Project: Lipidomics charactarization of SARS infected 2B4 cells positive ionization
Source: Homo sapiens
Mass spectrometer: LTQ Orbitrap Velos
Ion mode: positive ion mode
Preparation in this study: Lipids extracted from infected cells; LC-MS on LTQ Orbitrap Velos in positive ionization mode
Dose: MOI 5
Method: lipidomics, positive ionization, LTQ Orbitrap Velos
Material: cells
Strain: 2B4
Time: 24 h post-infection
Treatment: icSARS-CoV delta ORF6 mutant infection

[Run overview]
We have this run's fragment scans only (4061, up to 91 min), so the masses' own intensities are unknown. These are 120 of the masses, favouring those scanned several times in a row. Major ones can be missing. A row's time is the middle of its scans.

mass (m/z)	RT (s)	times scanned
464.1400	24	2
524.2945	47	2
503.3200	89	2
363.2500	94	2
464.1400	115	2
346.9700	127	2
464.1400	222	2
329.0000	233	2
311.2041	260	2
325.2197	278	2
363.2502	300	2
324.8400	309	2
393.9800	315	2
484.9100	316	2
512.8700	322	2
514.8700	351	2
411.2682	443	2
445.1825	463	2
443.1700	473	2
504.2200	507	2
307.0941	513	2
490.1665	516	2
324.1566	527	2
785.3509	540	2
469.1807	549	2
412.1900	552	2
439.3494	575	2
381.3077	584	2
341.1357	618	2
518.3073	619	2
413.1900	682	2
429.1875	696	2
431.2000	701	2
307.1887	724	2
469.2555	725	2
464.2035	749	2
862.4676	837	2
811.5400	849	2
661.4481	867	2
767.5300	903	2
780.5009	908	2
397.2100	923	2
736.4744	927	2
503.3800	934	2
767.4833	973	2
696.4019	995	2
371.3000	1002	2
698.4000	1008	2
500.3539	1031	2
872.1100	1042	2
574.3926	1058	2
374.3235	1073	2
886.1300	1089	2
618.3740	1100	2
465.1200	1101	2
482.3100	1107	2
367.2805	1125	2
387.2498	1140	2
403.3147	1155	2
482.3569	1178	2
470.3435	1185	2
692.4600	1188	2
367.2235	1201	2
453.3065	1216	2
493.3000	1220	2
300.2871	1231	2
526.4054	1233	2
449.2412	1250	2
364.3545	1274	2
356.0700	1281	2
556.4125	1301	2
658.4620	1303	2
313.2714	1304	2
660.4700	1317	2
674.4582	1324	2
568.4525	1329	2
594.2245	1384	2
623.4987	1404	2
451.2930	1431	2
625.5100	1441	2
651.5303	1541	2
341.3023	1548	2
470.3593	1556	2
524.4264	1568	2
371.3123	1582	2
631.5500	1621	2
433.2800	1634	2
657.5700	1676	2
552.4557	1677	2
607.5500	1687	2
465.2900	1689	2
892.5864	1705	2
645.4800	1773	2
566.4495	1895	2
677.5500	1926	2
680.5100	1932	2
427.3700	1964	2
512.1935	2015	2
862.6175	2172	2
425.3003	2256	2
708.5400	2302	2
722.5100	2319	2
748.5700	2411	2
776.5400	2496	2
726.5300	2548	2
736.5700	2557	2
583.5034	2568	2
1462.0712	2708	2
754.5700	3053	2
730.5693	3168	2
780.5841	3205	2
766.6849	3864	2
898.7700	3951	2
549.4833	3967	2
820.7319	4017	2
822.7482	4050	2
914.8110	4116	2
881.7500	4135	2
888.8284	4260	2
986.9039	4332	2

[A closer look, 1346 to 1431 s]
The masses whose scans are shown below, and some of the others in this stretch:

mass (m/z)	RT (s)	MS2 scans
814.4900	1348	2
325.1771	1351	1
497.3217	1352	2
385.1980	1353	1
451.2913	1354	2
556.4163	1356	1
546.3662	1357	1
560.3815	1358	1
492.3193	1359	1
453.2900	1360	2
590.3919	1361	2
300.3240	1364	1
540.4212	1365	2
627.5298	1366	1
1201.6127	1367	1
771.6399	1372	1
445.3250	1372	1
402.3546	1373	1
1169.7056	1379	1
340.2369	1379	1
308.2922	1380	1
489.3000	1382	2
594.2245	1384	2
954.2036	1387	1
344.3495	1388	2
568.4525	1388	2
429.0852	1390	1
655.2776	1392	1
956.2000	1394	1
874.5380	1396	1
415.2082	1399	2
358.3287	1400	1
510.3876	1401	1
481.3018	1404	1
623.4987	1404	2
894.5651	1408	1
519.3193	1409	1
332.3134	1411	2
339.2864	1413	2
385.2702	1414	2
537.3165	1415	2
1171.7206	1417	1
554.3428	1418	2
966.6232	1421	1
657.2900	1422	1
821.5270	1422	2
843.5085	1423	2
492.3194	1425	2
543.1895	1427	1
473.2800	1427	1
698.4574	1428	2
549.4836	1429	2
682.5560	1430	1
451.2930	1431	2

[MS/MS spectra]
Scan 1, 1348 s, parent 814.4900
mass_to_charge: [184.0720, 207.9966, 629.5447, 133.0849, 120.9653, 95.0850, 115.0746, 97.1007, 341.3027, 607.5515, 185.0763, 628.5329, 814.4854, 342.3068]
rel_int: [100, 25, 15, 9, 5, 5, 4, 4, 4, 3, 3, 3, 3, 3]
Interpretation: Low-mass fragments fit 133.0849 C6H13O3+, 95.0850 C7H11+.

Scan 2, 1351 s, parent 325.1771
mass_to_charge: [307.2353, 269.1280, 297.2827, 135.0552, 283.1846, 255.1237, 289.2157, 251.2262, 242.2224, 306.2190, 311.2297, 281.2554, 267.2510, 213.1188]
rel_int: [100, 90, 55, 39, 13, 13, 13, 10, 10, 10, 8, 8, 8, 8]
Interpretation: Ion formula probably C21H25O3+. A better scan would help confirm this. Much of the strong signal is not assigned to this ion.

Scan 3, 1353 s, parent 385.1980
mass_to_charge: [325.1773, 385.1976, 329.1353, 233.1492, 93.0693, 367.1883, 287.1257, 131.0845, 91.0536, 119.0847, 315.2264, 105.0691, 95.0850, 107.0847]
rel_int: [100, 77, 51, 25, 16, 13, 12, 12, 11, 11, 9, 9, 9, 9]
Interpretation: Ion formula C23H29O5+; adduct and structure open. Estimated probability 0.99.
Peak assignments:
- 385.1976 C23H29O5+ precursor
- 367.1883 C23H27O4+
- 329.1353 C19H21O5+
- 325.1773 C21H25O3+
- 287.1257 C17H19O4+
- 131.0845 C10H11+
- 119.0847 C9H11+
- 107.0847 C8H11+
- 105.0691 C8H9+
- 95.0850 C7H11+
- 93.0693 C7H9+
- 91.0536 C7H7+

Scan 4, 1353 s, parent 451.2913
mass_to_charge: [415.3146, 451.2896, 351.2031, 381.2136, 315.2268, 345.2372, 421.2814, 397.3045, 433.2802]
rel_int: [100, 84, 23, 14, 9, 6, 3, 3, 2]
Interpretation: Losses from the precursor: HCl to 415.3146.

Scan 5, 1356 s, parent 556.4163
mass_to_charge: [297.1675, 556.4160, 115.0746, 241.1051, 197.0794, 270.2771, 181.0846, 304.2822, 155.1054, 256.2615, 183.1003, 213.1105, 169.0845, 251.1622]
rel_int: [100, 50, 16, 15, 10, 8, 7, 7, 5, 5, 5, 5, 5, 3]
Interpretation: Ion formula probably C31H58NO7+. Estimated probability 0.64.
Peak assignments:
- 556.4160 C31H58NO7+ precursor
- 304.2822 C17H38NO3+
- 297.1675 C16H25O5+
- 270.2771 C17H36NO+
- 256.2615 C16H34NO+
- 241.1051 C12H17O5+
- 213.1105 C11H17O4+
- 197.0794 C10H13O4+
- 183.1003 C10H15O3+
- 181.0846 C10H13O3+
- 169.0845 C9H13O3+
- 155.1054 C9H15O2+
- 115.0746 C6H11O2+

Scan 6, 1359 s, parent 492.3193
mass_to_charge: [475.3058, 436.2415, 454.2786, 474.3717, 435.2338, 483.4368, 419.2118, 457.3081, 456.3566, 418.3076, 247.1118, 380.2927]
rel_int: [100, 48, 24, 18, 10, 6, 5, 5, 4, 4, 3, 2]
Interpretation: Ion formula probably C28H47NO4P+. This ion alone may not settle the call. Much of the strong signal is not assigned to this ion.

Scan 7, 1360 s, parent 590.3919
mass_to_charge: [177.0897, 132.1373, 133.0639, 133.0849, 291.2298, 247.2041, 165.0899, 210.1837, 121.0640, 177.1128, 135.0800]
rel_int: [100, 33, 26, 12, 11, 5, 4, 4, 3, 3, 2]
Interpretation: Low-mass fragments fit 133.0849 C6H13O3+, 132.1373 C7H18NO+.

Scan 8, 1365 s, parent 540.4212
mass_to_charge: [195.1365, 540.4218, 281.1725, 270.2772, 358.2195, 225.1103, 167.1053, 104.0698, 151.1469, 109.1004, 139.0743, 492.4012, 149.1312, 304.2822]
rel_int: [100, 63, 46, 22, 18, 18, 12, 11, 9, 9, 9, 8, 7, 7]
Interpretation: Ion formula probably C31H58NO6+. Estimated probability 0.88.
Peak assignments:
- 540.4218 C31H58NO6+ precursor
- 492.4012 C30H54NO4+
- 358.2195 C18H32NO6+
- 304.2822 C17H38NO3+
- 281.1725 C16H25O4+
- 270.2772 C17H36NO+
- 225.1103 C12H17O4+
- 195.1365 C12H19O2+
- 167.1053 C10H15O2+
- 151.1469 C11H19+
- 149.1312 C11H17+
- 139.0743 C8H11O2+
- 109.1004 C8H13+
- 104.0698 C4H10NO2+

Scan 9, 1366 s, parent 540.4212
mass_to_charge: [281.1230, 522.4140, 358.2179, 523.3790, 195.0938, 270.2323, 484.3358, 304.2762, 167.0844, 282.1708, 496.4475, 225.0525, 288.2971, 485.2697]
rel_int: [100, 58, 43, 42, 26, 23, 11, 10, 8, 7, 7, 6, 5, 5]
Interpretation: Ion formula probably C31H58NO6+.

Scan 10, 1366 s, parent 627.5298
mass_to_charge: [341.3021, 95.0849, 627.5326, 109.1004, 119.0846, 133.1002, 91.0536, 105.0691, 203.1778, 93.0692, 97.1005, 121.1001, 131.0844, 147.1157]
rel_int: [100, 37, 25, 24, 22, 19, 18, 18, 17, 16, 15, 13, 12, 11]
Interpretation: Ion formula C41H71O4+; adduct and structure open. Estimated probability 0.96. Class: Glycerolipids.
Peak assignments:
- 627.5326 C41H71O4+ precursor
- 341.3021 C21H41O3+
- 203.1778 C15H23+
- 147.1157 C11H15+
- 133.1002 C10H13+
- 131.0844 C10H11+
- 121.1001 C9H13+
- 119.0846 C9H11+
- 109.1004 C8H13+
- 105.0691 C8H9+
- 97.1005 C7H13+
- 95.0849 C7H11+
- 93.0692 C7H9+
- 91.0536 C7H7+

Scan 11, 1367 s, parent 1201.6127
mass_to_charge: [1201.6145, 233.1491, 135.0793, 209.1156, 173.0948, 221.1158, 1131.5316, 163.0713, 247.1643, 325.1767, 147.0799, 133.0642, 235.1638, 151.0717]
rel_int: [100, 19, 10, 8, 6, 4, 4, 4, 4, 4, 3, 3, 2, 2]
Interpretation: Low-mass fragments fit 135.0793 C9H11O+.

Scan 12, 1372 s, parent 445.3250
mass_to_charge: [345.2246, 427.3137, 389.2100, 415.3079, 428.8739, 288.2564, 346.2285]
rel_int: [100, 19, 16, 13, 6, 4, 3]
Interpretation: Losses from the precursor: H2O to 427.3137. Candidate ion formulas, none certain: C23H45N2O6+ 0.33.

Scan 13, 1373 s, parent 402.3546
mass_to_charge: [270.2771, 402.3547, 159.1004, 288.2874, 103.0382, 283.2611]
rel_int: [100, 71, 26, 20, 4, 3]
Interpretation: Ion formula probably C23H48NO4+. Estimated probability 0.72.
Peak assignments:
- 402.3547 C23H48NO4+ precursor
- 288.2874 C17H38NO2+
- 270.2771 C17H36NO+
- 159.1004 C8H15O3+

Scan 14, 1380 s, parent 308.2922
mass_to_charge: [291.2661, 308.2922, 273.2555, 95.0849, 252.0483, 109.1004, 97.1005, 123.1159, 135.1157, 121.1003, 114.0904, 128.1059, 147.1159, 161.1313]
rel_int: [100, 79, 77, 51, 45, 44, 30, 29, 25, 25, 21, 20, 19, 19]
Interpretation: A weak lead: FA 20:2 amide, C20H37NO, [M+H]+. Estimated probability 0.64.
Peak assignments:
- 308.2922 C20H38NO+ precursor
- 291.2661 C20H35O+
- 273.2555 C20H33+
- 161.1313 C12H17+
- 147.1159 C11H15+
- 135.1157 C10H15+
- 128.1059 C7H14NO+
- 123.1159 C9H15+
- 121.1003 C9H13+
- 114.0904 C6H12NO+
- 109.1004 C8H13+
- 97.1005 C7H13+
- 95.0849 C7H11+

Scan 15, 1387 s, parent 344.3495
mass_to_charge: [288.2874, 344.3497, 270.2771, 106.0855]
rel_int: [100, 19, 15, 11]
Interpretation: Ion formula C21H46NO2+; adduct and structure open. Estimated probability 0.97.
Peak assignments:
- 344.3497 C21H46NO2+ precursor
- 288.2874 C17H38NO2+
- 270.2771 C17H36NO+

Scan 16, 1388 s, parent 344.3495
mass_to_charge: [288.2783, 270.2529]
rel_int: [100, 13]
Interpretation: Ion formula C21H46NO2+; adduct and structure open. A better scan would help confirm this. Much of the strong signal is not assigned to this ion.

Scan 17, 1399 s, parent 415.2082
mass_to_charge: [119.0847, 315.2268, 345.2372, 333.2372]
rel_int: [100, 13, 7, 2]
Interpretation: Ion formula probably C24H31O6+. Estimated probability 0.75.
Structure candidates for C24H30O6 [M+H]+, most likely first:
- CCc1ccc(C2OC3COC(c4ccc(CC)cc4)OC3C(C(O)CO)O2)cc1 (0.16)
- Dimethyldibenzylidene sorbitol, Cc1ccc(C2OC3COC(c4ccc(C)c(C)c4)OC3C(C(O)CO)O2)cc1C (0.10)
- none of these (0.74)
Peak assignments:
- 119.0847 C9H11+

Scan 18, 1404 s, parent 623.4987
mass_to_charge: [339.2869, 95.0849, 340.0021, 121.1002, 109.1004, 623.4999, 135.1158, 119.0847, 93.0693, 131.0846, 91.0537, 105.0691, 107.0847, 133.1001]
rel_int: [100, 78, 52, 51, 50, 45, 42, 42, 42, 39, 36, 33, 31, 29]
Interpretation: Likely formula C41H68O5 ([M+H-H2O]+, ion C41H67O4+). Estimated probability 0.95. Class: Glycerolipids.
Peak assignments:
- 623.4999 C41H67O4+ precursor
- 339.2869 C21H39O3+
- 135.1158 C10H15+
- 133.1001 C10H13+
- 131.0846 C10H11+
- 121.1002 C9H13+
- 119.0847 C9H11+
- 109.1004 C8H13+
- 107.0847 C8H11+
- 105.0691 C8H9+
- 95.0849 C7H11+
- 93.0693 C7H9+
- 91.0537 C7H7+

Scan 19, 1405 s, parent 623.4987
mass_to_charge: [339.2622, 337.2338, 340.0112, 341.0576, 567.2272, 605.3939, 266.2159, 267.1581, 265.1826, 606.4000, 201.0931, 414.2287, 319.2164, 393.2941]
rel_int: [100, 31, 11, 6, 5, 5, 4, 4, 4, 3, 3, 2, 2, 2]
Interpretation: Ion formula C41H67O4+; adduct and structure open. A better scan would help confirm this. Much of the strong signal is not assigned to this ion.

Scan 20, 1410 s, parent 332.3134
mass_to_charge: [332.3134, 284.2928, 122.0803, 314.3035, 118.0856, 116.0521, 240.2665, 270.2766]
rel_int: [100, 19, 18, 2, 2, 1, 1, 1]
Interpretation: Ion formula probably C19H42NO3+. Estimated probability 0.62.
Peak assignments:
- 332.3134 C19H42NO3+ precursor
- 314.3035 C19H40NO2+
- 284.2928 C18H38NO+
- 240.2665 C16H34N+
- 122.0803 C4H12NO3+
- 118.0856 C5H12NO2+

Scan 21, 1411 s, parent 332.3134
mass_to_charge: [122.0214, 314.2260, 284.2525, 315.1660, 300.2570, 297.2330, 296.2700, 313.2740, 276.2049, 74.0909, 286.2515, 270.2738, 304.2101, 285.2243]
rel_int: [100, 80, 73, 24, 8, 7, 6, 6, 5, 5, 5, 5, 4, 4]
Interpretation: Ion formula probably C19H42NO3+.

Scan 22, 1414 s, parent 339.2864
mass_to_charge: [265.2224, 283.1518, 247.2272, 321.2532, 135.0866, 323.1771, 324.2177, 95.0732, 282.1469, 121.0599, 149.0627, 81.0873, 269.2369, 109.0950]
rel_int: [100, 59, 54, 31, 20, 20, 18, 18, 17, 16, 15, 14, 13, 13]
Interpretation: Ion formula C21H39O3+; adduct and structure open. A better scan would help confirm this. Much of the strong signal is not assigned to this ion.

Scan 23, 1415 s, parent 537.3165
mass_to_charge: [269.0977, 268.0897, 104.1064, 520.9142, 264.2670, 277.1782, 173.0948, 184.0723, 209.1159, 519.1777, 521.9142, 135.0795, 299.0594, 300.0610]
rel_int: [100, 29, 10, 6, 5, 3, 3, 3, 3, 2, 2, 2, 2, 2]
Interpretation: Low-mass fragments fit 104.1064 C5H14NO+. Candidate ion formulas, none certain: C25H49N2O8S+ 0.09.

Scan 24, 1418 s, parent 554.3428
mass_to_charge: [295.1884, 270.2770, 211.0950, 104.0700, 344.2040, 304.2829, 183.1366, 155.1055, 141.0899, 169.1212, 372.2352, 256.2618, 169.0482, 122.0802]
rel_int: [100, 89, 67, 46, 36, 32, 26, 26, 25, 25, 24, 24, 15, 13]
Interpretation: Candidate ion formulas, none certain: C33H48NO6+ 0.82. Under C33H48NO6+: fragments: 372.2352 C19H34NO6+, 344.2040 C17H30NO6+, 304.2829 C17H38NO3+, 295.1884 C17H27O4+, 270.2770 C17H36NO+, 256.2618 C16H34NO+, 211.0950 C11H15O4+, 183.1366 C11H19O2+, 169.1212 C10H17O2+, 169.0482 C8H9O4+, 155.1055 C9H15O2+, 141.0899 C8H13O2+, 122.0802 C4H12NO3+, 104.0700 C4H10NO2+.

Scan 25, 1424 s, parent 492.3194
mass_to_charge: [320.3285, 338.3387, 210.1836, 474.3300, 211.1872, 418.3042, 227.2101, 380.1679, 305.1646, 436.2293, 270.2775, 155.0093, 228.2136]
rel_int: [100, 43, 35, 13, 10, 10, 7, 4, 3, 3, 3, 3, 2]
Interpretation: Candidate ion formulas, none certain: C28H47NO4P+ 0.25.

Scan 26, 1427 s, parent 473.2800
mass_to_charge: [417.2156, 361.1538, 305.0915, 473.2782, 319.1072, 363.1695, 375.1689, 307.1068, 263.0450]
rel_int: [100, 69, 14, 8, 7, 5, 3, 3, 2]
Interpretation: Likely formula C28H41O4P ([M+H]+, ion C28H42O4P+). Estimated probability 0.92. Class: Organic phosphoric acids and derivatives.
Structure candidates for C28H41O4P [M+H]+, most likely first:
- CC(C)(C)c1cc2c(c(C(C)(C)C)c1)OP(=O)(O)Oc1c-2cc(C(C)(C)C)cc1C(C)(C)C (0.49)
- CCCc1cc2c(c(C(C)(C)C)c1)OP(=O)(O)Oc1c(cc(CCC)cc1C(C)(C)C)CC2 (0.03)
- none of these (0.48)
Peak assignments:
- 473.2782 C28H42O4P+ precursor
- 417.2156 C24H34O4P+
- 363.1695 C20H28O4P+
- 361.1538 C20H26O4P+
- 319.1072 C17H20O4P+
- 305.0915 C16H18O4P+

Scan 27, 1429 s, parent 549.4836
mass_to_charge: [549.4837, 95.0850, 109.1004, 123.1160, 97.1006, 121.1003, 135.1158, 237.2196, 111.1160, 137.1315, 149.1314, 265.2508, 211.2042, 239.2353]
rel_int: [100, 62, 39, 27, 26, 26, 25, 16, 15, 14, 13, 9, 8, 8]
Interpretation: Ion formula C35H65O4+; adduct and structure open. Estimated probability 0.99. Class: Glycerolipids.
Peak assignments:
- 549.4837 C35H65O4+ precursor
- 265.2508 C18H33O+
- 239.2353 C16H31O+
- 237.2196 C16H29O+
- 211.2042 C14H27O+
- 149.1314 C11H17+
- 137.1315 C10H17+
- 135.1158 C10H15+
- 123.1160 C9H15+
- 121.1003 C9H13+
- 111.1160 C8H15+
- 109.1004 C8H13+
- 97.1006 C7H13+
- 95.0850 C7H11+

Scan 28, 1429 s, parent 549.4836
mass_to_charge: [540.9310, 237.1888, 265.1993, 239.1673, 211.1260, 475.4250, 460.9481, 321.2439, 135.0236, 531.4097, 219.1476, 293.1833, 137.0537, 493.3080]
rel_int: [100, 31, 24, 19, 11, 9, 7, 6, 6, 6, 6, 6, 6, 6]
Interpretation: Ion formula C35H65O4+; adduct and structure open. A better scan would help confirm this. Much of the strong signal is not assigned to this ion.

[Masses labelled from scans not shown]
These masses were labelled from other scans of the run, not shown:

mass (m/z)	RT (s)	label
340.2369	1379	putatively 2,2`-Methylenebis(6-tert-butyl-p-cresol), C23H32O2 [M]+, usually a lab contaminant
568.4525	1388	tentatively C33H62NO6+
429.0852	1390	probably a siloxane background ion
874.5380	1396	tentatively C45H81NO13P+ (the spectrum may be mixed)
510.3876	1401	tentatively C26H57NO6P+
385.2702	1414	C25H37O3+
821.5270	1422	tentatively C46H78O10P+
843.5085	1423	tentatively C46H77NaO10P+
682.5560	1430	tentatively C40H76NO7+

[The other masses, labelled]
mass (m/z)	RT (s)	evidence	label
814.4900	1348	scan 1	unassigned
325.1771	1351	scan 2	tentatively C21H25O3+ (the spectrum may be mixed)
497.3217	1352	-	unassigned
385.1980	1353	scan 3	C23H29O5+
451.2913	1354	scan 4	unassigned
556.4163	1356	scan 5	tentatively C31H58NO7+
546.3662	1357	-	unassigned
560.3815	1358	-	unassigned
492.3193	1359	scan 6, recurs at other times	tentatively C28H47NO4P+ (the spectrum may be mixed) (perhaps background, or a peak's tail)
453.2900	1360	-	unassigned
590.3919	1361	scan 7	unassigned
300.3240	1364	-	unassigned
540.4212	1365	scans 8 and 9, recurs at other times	tentatively C31H58NO6+ (perhaps background, or a peak's tail)
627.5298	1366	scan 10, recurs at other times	C41H71O4+ (perhaps background, or a peak's tail)
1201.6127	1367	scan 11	unassigned
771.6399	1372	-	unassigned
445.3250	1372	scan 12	unassigned
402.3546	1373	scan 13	tentatively C23H48NO4+
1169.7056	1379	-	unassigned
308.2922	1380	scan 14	tentatively FA 20:2 amide, C20H37NO [M+H]+
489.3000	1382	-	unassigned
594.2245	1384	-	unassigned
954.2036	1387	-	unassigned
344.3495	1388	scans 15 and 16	C21H46NO2+
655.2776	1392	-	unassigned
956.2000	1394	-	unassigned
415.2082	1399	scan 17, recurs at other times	tentatively C24H31O6+ (perhaps background, or a peak's tail)
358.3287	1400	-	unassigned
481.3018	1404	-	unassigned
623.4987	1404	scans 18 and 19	probably C41H68O5 [M+H-H2O]+
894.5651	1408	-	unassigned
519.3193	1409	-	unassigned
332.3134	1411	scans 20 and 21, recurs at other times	tentatively C19H42NO3+ (perhaps background, or a peak's tail)
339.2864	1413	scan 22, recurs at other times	probably C21H39O3+ (the spectrum may be mixed) (perhaps background, or a peak's tail)
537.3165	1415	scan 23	unassigned
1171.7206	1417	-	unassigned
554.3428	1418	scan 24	unassigned
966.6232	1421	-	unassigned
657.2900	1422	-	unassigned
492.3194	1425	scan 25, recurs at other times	unassigned (perhaps background, or a peak's tail)
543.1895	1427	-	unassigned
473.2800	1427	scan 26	probably C28H41O4P [M+H]+
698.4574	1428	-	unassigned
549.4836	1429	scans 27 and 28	C35H65O4+
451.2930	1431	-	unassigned